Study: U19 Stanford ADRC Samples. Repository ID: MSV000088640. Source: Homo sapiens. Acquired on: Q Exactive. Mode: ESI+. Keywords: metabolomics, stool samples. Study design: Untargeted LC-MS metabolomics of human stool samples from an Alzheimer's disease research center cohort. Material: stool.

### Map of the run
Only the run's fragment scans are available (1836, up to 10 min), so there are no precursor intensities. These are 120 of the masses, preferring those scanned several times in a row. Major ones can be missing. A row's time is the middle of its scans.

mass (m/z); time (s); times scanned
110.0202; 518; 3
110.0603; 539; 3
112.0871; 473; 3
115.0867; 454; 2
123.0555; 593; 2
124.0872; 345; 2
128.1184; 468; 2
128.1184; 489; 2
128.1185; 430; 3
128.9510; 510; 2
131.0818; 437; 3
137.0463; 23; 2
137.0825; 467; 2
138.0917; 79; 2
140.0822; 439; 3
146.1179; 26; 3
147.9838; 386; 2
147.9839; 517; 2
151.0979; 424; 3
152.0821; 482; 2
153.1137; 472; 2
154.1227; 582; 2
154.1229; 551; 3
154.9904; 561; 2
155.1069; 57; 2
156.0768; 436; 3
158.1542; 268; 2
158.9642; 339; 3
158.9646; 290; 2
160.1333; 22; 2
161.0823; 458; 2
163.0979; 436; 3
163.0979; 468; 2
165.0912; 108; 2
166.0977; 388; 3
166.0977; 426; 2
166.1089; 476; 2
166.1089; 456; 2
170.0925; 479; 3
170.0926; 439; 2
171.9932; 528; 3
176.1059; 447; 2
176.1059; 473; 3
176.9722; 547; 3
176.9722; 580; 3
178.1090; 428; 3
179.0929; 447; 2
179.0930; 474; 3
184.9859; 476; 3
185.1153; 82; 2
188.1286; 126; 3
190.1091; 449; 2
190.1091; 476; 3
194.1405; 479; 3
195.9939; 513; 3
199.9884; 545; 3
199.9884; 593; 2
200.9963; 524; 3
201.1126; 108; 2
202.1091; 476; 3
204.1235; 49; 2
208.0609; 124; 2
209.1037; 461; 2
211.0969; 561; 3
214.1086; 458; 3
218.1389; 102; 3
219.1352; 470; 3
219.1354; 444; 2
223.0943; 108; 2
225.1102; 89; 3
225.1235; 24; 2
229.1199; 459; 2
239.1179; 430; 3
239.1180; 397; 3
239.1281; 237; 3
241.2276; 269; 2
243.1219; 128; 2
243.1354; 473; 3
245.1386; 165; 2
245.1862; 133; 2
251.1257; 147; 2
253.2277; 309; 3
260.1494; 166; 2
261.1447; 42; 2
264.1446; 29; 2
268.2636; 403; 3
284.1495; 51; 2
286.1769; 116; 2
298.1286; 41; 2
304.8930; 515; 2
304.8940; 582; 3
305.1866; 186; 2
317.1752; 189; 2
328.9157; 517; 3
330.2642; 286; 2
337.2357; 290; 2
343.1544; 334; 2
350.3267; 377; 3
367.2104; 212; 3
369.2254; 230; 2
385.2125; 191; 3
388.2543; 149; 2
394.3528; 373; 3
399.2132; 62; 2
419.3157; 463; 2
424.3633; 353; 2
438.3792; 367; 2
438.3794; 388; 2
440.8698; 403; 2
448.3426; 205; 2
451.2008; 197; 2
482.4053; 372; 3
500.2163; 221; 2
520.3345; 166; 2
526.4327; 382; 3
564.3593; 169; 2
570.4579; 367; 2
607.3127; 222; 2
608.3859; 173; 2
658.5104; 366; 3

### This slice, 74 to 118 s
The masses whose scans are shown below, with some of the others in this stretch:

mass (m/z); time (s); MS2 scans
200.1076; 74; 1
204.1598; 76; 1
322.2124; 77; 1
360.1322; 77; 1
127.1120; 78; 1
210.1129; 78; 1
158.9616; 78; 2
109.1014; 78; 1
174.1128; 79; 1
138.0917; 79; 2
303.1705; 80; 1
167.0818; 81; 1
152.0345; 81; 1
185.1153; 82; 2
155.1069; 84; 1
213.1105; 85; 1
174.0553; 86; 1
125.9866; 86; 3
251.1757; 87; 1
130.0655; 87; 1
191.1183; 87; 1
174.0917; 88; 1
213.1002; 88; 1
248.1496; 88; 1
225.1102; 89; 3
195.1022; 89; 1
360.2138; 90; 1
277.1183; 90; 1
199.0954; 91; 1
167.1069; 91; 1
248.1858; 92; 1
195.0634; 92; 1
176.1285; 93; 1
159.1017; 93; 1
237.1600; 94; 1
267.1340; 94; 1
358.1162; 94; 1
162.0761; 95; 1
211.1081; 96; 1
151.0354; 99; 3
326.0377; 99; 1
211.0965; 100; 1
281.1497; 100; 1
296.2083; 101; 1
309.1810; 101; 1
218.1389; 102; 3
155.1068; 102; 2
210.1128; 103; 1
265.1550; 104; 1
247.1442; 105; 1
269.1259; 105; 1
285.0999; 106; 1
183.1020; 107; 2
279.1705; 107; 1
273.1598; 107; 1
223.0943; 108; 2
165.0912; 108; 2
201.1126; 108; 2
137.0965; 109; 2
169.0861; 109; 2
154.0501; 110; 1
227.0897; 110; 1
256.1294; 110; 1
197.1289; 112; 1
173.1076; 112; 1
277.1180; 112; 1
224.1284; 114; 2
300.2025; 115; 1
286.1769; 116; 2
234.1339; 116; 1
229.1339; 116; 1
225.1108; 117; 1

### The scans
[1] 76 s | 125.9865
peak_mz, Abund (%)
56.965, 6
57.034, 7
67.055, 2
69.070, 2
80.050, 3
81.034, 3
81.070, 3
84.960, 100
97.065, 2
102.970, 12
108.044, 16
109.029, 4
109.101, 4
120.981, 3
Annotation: Reads as calcium adduct ion (CaC3H4NO2+).

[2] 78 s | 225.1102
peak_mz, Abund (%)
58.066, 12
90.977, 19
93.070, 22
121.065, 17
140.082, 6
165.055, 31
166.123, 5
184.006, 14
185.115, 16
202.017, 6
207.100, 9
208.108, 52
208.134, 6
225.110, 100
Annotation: C10H18NaO4+; most likely C10H18O4 as [M+Na]+. No structure assigned.
Annotated peaks: 225.110 precursor; 207.100 C10H16NaO3+; 121.065 C8H9O+; 93.070 C7H9+

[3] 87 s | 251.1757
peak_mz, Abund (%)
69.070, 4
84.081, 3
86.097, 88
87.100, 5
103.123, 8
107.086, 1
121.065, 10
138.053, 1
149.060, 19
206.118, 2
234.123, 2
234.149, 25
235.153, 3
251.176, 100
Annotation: C14H23N2O2+; most likely C14H22N2O2 as [M+H]+. No structure assigned.
Chance of each structure for C14H22N2O2 [M+H]+: 0.14 NCCCCCNC(=O)CCc1ccccc1O (in silico); 0.07 NCCCCCNC(=O)CCc1ccc(O)cc1 (in silico); 0.79 something else
Annotated peaks: 251.176 precursor; 234.149 C14H20NO2+; 149.060 C9H9O2+; 121.065 C8H9O+; 103.123 C5H15N2+; 86.097 C5H12N+; 69.070 C5H9+

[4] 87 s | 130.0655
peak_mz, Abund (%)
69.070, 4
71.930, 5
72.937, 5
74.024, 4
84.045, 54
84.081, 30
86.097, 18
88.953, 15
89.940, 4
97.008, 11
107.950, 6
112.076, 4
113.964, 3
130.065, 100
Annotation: Tentative composition C9H8N+. Possibly formed in the source. Much of the strong signal is not assigned to this ion.

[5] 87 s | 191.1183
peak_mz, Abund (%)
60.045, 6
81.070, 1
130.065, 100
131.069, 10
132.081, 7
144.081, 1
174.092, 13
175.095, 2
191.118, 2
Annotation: The ion is C11H15N2O+. Class: Indoles and derivatives.
Annotated peaks: 191.118 precursor; 174.092 C11H12NO+; 132.081 C9H10N+; 130.065 C9H8N+; 60.045 C2H6NO+

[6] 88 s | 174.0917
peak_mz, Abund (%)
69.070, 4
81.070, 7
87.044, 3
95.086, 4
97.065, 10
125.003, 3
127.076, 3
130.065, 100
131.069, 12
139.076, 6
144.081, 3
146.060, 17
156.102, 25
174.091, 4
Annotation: C11H12NO+; most likely C11H11NO as [M+H]+. No structure assigned. Class: Indoles and derivatives.
Chance of each structure for C11H11NO [M+H]+: 0.35 3-(1H-indol-3-yl)propanal, O=CCCc1c[nH]c2ccccc12; 0.65 something else
Annotated peaks: 174.091 precursor; 146.060 C9H8NO+; 130.065 C9H8N+; 97.065 C6H9O+; 81.070 C6H9+; 69.070 C5H9+

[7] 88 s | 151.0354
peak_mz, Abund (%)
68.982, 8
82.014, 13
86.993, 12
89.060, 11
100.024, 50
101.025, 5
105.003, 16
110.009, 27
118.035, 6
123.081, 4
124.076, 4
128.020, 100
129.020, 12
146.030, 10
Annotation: Reads as magnesium adduct ion (MgC5H7N2O2+).

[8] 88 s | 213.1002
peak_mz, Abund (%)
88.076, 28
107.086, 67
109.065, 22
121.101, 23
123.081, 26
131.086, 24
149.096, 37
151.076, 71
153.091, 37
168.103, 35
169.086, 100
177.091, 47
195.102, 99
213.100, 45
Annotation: The ion is C11H14N2NaO+. Class: Indoles and derivatives. This ion alone may not settle the call.
Annotated peaks: 213.100 precursor; 169.086 C10H12NNa+•; 149.096 C10H13O+; 131.086 C10H11+; 123.081 C8H11O+; 121.101 C9H13+; 109.065 C7H9O+; 107.086 C8H11+; 88.076 C4H10NO+

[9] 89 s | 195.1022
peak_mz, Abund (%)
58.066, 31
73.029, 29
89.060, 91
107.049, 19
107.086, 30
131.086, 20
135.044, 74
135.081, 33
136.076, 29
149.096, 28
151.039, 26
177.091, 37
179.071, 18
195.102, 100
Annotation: Losses from the precursor: H2O to 177.091, CH2O2 to 149.096, C2H4O2 to 135.081, CH2O2 + H2O to 131.086. Fragments with one fitting formula: 149.096 C10H13O+, 136.076 C8H10NO+, 135.081 C9H11O+, 131.086 C10H11+, 107.086 C8H11+, 107.049 C7H7O+, 89.060 C4H9O2+, 73.029 C3H5O2+, 58.066 C3H8N+. Often a marker: 136.076 (tyrosine immonium), 89.060 (polyethylene glycol unit); isomers are possible. Formula: undetermined. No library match.

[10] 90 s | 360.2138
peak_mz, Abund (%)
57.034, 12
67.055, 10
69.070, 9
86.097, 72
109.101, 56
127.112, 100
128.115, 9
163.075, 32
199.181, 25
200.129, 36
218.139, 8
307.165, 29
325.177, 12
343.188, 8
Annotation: C16H30N3O6+; most likely C16H29N3O6 as [M+H]+. No structure assigned. This scan alone may not settle the call.
Chance of each structure for C16H29N3O6 [M+H]+: 0.08 Ile-Ile-Asp, CCC(C)C(N)C(=O)NC(C(=O)NC(CC(=O)O)C(=O)O)C(C)CC; 0.06 Ile-Leu-Asp, CCC(C)C(N)C(=O)NC(CC(C)C)C(=O)NC(CC(=O)O)C(=O)O; 0.06 Leu-Ile-Asp, CCC(C)C(NC(=O)C(N)CC(C)C)C(=O)NC(CC(=O)O)C(=O)O; 0.05 Leu-Leu-Asp, CC(C)CC(N)C(=O)NC(CC(C)C)C(=O)NC(CC(=O)O)C(=O)O; 0.75 something else
Annotated peaks: 343.188 C16H27N2O6+; 325.177 C16H25N2O5+; 307.165 C16H23N2O4+; 218.139 C10H20NO4+; 200.129 C10H18NO3+; 199.181 C11H23N2O+; 163.075 C10H11O2+; 127.112 C8H15O+; 109.101 C8H13+; 86.097 C5H12N+; 69.070 C5H9+; 67.055 C5H7+; 57.034 C3H5O+

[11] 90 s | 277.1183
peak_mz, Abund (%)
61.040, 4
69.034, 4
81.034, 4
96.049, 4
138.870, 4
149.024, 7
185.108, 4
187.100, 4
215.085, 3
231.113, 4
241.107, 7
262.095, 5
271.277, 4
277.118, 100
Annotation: The ion is C14H17N2O4+. This scan alone may not settle the call.

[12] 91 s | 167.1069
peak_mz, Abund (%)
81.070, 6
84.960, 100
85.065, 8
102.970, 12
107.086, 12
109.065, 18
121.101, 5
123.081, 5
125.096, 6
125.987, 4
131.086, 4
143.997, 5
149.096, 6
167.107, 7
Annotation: C10H15O2+; most likely C10H14O2 as [M+H]+. No structure assigned. Much of the strong signal is not assigned to this ion.

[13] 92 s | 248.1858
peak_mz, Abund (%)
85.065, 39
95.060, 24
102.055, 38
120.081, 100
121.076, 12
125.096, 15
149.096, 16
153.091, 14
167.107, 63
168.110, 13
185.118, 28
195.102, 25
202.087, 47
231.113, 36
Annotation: The ion is C12H26NO4+. This scan alone may not settle the call.
Annotated peaks: 185.118 C10H17O3+; 167.107 C10H15O2+; 153.091 C9H13O2+; 149.096 C10H13O+; 125.096 C8H13O+; 85.065 C5H9O+

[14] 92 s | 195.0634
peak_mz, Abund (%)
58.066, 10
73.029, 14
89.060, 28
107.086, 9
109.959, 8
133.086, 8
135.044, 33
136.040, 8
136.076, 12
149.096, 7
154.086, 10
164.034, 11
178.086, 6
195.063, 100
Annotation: Tentative composition C8H12NaO4+. This ion alone may not settle the call.

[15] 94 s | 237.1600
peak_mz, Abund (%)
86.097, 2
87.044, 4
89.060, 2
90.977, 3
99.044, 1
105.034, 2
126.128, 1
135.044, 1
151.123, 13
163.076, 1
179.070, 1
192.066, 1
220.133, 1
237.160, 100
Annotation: Tentative composition C13H21N2O2+.
Annotated peaks: 237.160 precursor; 220.133 C13H18NO2+; 163.076 C10H11O2+; 151.123 C9H15N2+; 135.044 C8H7O2+; 126.128 C8H16N+; 105.034 C7H5O+; 99.044 C5H7O2+; 87.044 C4H7O2+; 86.097 C5H12N+

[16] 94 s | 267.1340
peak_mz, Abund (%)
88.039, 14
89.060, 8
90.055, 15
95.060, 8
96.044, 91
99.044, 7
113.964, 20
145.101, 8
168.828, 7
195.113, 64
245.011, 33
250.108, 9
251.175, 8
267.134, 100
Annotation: C13H19N2O4+; most likely C13H18N2O4 as [M+H]+. No structure assigned.
Annotated peaks: 267.134 precursor; 250.108 C13H16NO4+; 195.113 C10H15N2O2+; 145.101 C11H13+; 99.044 C5H7O2+; 96.044 C5H6NO+; 95.060 C5H7N2+; 90.055 C3H8NO2+; 89.060 C4H9O2+; 88.039 C3H6NO2+

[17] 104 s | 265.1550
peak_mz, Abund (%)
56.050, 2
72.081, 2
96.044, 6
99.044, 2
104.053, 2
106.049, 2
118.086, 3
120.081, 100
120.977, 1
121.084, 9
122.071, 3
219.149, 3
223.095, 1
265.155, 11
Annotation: [M+H]+, C14H20N2O3, CC(C)C(NC(=O)C(N)Cc1ccccc1)C(=O)O, Phenylalanylvaline [level 2]. Belongs to Organic acids and derivatives > Carboxylic acids and derivatives.
Annotated peaks: 265.155 precursor; 219.149 C13H19N2O+; 120.081 C8H10N+ phenylalanine immonium; 118.086 C5H12NO2+ from *NC(C(=O)O)C(C)C; 72.081 C4H10N+ valine immonium

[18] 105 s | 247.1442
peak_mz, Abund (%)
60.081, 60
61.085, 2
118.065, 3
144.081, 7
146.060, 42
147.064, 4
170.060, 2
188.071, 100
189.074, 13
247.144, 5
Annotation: [M+H]+, C14H18N2O2, C[N+](C)(C)C(Cc1c[nH]c2ccccc12)C(=O)[O-], Hypaphorine [level 2]. Class: Carboxylic acids and derivatives.
Annotated peaks: 247.144 precursor; 188.071 C11H10NO2+; 170.060 C11H8NO+; 146.060 C9H8NO+; 144.081 C10H10N+; 118.065 C8H8N+ from *c1c[nH]c2ccccc12; 60.081 C3H10N+ protonated trimethylamine

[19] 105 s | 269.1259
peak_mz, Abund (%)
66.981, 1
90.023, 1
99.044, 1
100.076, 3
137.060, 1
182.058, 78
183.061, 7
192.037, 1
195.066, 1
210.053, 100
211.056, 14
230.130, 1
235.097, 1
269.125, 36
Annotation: Appears at about the same time as scan 18, and the two masses fit one molecule, C14H18N2O2, as [M+H]+ there and [M+Na]+ here. [M+Na]+ of C14H18N2O2, probably Hypaphorine, C[N+](C)(C)C(Cc1c[nH]c2ccccc12)C(=O)O.
Chance of each structure: 0.81 Hypaphorine, C[N+](C)(C)C(Cc1c[nH]c2ccccc12)C(=O)O as [M+Na]+; 0.07 3-(1H-indol-3-yl)-2-(propylamino)propanoic acid, CCCNC(Cc1c[nH]c2ccccc12)C(=O)O as [M+Na]+; 0.12 something else
Annotated peaks: 269.125 precursor; 210.053 C11H9NNaO2+; 182.058 C10H9NNaO+

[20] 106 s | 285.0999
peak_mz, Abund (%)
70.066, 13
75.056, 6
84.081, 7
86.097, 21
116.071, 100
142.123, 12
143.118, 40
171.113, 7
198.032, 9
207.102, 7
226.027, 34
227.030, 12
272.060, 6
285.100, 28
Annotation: Appears at about the same time as scan 18, and together they fit one molecule, C14H18N2O2, as [M+H]+ there and [M+K]+ here. The ion is then C14H18KN2O2+.
Annotated peaks: 285.100 precursor; 226.027 C11H9KNO2+; 198.032 C10H9KNO+; 171.113 C8H15N2O2+; 143.118 C7H15N2O+; 142.123 C8H16NO+; 116.071 C5H10NO2+; 86.097 C5H12N+; 84.081 C5H10N+; 75.056 C2H7N2O+; 70.066 C4H8N+

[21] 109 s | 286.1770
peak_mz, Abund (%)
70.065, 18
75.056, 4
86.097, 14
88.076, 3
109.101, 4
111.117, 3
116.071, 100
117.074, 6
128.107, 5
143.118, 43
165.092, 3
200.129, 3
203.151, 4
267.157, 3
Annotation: C13H24N3O4+; most likely C13H23N3O4 as [M+H]+. No structure assigned. Class: Carboxylic acids and derivatives.
Chance of each structure for C13H23N3O4 [M+H]+: 0.51 Ala-Val-Pro, CC(N)C(=O)NC(C(=O)N1CCCC1C(=O)O)C(C)C; 0.04 Val-Ala-Pro, CC(NC(=O)C(N)C(C)C)C(=O)N1CCCC1C(=O)O; 0.04 CC(C)CC(N)C(=O)NCC(=O)N1CCCC1C(=O)O; 0.41 something else
Annotated peaks: 143.118 C7H15N2O+; 128.107 C7H14NO+; 116.071 C5H10NO2+; 86.097 C5H12N+; 75.056 C2H7N2O+; 70.065 C4H8N+

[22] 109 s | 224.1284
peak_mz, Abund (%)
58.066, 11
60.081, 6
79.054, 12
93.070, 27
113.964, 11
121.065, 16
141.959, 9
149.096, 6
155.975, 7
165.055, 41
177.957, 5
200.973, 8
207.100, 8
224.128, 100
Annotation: The ion is C12H18NO3+.
Annotated peaks: 224.128 precursor; 165.055 C9H9O3+; 149.096 C10H13O+; 121.065 C8H9O+; 93.070 C7H9+; 79.054 C6H7+; 60.081 C3H10N+; 58.066 C3H8N+

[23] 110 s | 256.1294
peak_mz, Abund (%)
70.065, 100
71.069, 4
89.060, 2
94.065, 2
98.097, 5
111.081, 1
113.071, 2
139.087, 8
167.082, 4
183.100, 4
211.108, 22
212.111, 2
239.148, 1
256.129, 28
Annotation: The ion is C11H18N3O4+.
Annotated peaks: 256.129 precursor; 211.108 C10H15N2O3+; 167.082 C8H11N2O2+; 139.087 C7H11N2O+; 98.097 C6H12N+; 70.065 C4H8N+

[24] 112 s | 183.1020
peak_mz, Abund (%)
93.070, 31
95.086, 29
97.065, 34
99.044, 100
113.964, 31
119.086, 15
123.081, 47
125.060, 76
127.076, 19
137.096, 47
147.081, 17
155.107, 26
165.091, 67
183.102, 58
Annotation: The ion is C10H15O3+.
Annotated peaks: 183.102 precursor; 165.091 C10H13O2+; 155.107 C9H15O2+; 147.081 C10H11O+; 137.096 C9H13O+; 127.076 C7H11O2+; 125.060 C7H9O2+; 123.081 C8H11O+; 119.086 C9H11+; 99.044 C5H7O2+; 97.065 C6H9O+; 95.086 C7H11+; 93.070 C7H9+

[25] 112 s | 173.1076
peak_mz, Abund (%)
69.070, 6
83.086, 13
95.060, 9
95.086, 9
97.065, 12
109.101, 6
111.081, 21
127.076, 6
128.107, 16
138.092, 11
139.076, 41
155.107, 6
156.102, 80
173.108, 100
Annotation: Tentative composition C11H13N2+. Much of the strong signal is not assigned to this ion.

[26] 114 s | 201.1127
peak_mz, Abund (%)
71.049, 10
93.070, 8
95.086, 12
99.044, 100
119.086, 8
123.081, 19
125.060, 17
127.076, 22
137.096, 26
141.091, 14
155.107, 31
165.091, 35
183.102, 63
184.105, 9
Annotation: The ion is C10H17O4+.
Annotated peaks: 183.102 C10H15O3+; 165.091 C10H13O2+; 155.107 C9H15O2+; 141.091 C8H13O2+; 137.096 C9H13O+; 127.076 C7H11O2+; 125.060 C7H9O2+; 123.081 C8H11O+; 119.086 C9H11+; 99.044 C5H7O2+; 95.086 C7H11+; 93.070 C7H9+; 71.049 C4H7O+

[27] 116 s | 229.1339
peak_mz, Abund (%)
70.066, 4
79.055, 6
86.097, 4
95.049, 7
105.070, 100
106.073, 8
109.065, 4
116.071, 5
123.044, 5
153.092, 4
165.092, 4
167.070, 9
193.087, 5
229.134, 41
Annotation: C14H17N2O+; most likely C14H16N2O as [M+H]+. No structure assigned.
Annotated peaks: 229.134 precursor; 105.070 C8H9+; 95.049 C6H7O+; 86.097 C5H12N+; 79.055 C6H7+

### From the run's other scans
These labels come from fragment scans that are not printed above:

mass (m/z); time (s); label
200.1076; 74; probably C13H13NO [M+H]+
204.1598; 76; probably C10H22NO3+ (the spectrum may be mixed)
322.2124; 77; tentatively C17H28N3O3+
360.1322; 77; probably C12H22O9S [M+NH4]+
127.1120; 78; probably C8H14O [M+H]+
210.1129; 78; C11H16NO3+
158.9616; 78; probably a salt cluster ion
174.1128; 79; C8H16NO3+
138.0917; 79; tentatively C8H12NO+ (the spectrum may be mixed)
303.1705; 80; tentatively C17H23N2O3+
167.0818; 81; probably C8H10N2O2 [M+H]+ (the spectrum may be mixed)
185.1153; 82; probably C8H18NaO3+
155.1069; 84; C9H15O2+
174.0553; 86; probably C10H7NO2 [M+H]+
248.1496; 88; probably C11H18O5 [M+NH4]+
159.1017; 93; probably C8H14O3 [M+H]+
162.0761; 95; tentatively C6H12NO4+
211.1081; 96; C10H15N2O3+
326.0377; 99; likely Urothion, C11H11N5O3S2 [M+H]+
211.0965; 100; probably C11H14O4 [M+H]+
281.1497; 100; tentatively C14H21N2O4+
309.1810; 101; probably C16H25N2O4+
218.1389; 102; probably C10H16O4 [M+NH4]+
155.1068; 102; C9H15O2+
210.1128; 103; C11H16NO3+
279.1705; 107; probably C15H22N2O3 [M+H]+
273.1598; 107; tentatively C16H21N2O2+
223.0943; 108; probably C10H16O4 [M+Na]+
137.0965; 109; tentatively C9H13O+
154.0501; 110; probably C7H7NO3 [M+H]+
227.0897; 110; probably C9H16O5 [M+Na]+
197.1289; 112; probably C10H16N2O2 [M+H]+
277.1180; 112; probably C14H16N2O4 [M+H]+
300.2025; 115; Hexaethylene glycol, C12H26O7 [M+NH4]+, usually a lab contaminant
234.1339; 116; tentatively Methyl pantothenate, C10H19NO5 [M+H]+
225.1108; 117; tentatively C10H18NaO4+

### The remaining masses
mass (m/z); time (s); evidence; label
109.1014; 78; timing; probably [M+H-H2O]+ of the molecule that gives 127.1120 (C8H14O)
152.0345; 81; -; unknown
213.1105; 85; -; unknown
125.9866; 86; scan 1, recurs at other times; probably a calcium adduct ion (perhaps background, or a peak's tail)
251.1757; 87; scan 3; probably C14H22N2O2 [M+H]+
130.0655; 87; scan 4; tentatively C9H8N+ (the spectrum may be mixed)
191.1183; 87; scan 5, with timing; probably [M+NH4]+ of the molecule that gives 174.0917 (C11H11NO)
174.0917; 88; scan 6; probably C11H11NO [M+H]+
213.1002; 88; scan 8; probably C11H14N2NaO+
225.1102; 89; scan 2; probably C10H18O4 [M+Na]+
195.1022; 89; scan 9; unknown
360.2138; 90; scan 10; probably C16H29N3O6 [M+H]+
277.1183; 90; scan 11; probably C14H17N2O4+
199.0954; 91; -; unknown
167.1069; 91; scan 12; probably C10H14O2 [M+H]+ (the spectrum may be mixed)
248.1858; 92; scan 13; probably C12H26NO4+
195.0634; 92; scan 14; tentatively C8H12NaO4+
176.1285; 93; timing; probably [M+NH4]+ of the molecule that gives 159.1017 (C8H14O3)
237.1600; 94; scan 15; tentatively C13H21N2O2+
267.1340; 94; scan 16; probably C13H18N2O4 [M+H]+
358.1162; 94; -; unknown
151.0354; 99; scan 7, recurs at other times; probably a magnesium adduct ion (perhaps background, or a peak's tail)
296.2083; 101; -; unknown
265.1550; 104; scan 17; putatively Phenylalanylvaline, C14H20N2O3 [M+H]+
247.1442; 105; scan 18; putatively Hypaphorine, C14H18N2O2 [M+H]+
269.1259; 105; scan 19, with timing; probably [M+Na]+ of the molecule that gives 247.1442 (putatively Hypaphorine)
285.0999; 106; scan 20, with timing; probably [M+K]+ of the molecule that gives 247.1442 (putatively Hypaphorine)
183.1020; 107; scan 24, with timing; probably [M+H-H2O]+ of the molecule that gives 218.1389 (C10H16O4)
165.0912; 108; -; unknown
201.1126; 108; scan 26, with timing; probably [M+H]+ of the molecule that gives 223.0943 (C10H16O4)
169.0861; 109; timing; probably [M+H-2H2O]+ of the molecule that gives 227.0897 (C9H16O5)
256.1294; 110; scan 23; C11H18N3O4+
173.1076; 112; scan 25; tentatively C11H13N2+ (the spectrum may be mixed)
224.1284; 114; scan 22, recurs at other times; C12H18NO3+ (perhaps background, or a peak's tail)
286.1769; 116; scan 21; probably C13H23N3O4 [M+H]+
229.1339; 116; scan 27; probably C14H16N2O [M+H]+

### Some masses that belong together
- At 78 s, 2 masses probably come from one molecule, C8H14O: 127.1120 [M+H]+ and 109.1014 [M+H-H2O]+.
- At 88 s, 2 masses probably come from one molecule, C11H11NO: 174.0917 [M+H]+ and 191.1183 [M+NH4]+.
- At 93 s, 2 masses probably come from one molecule, C8H14O3: 159.1017 [M+H]+ and 176.1285 [M+NH4]+.
- At 102 s, 2 masses probably come from one molecule, C10H16O4: 218.1389 [M+NH4]+ and 183.1020 [M+H-H2O]+.
- At 105 s, 3 masses probably come from one molecule, putatively Hypaphorine (C14H18N2O2): 247.1442 [M+H]+, 269.1259 [M+Na]+ and 285.0999 [M+K]+.
- At 108 s, 2 masses probably come from one molecule, C10H16O4: 223.0943 [M+Na]+ and 201.1126 [M+H]+.
- At 110 s, 2 masses probably come from one molecule, C9H16O5: 227.0897 [M+Na]+ and 169.0861 [M+H-2H2O]+.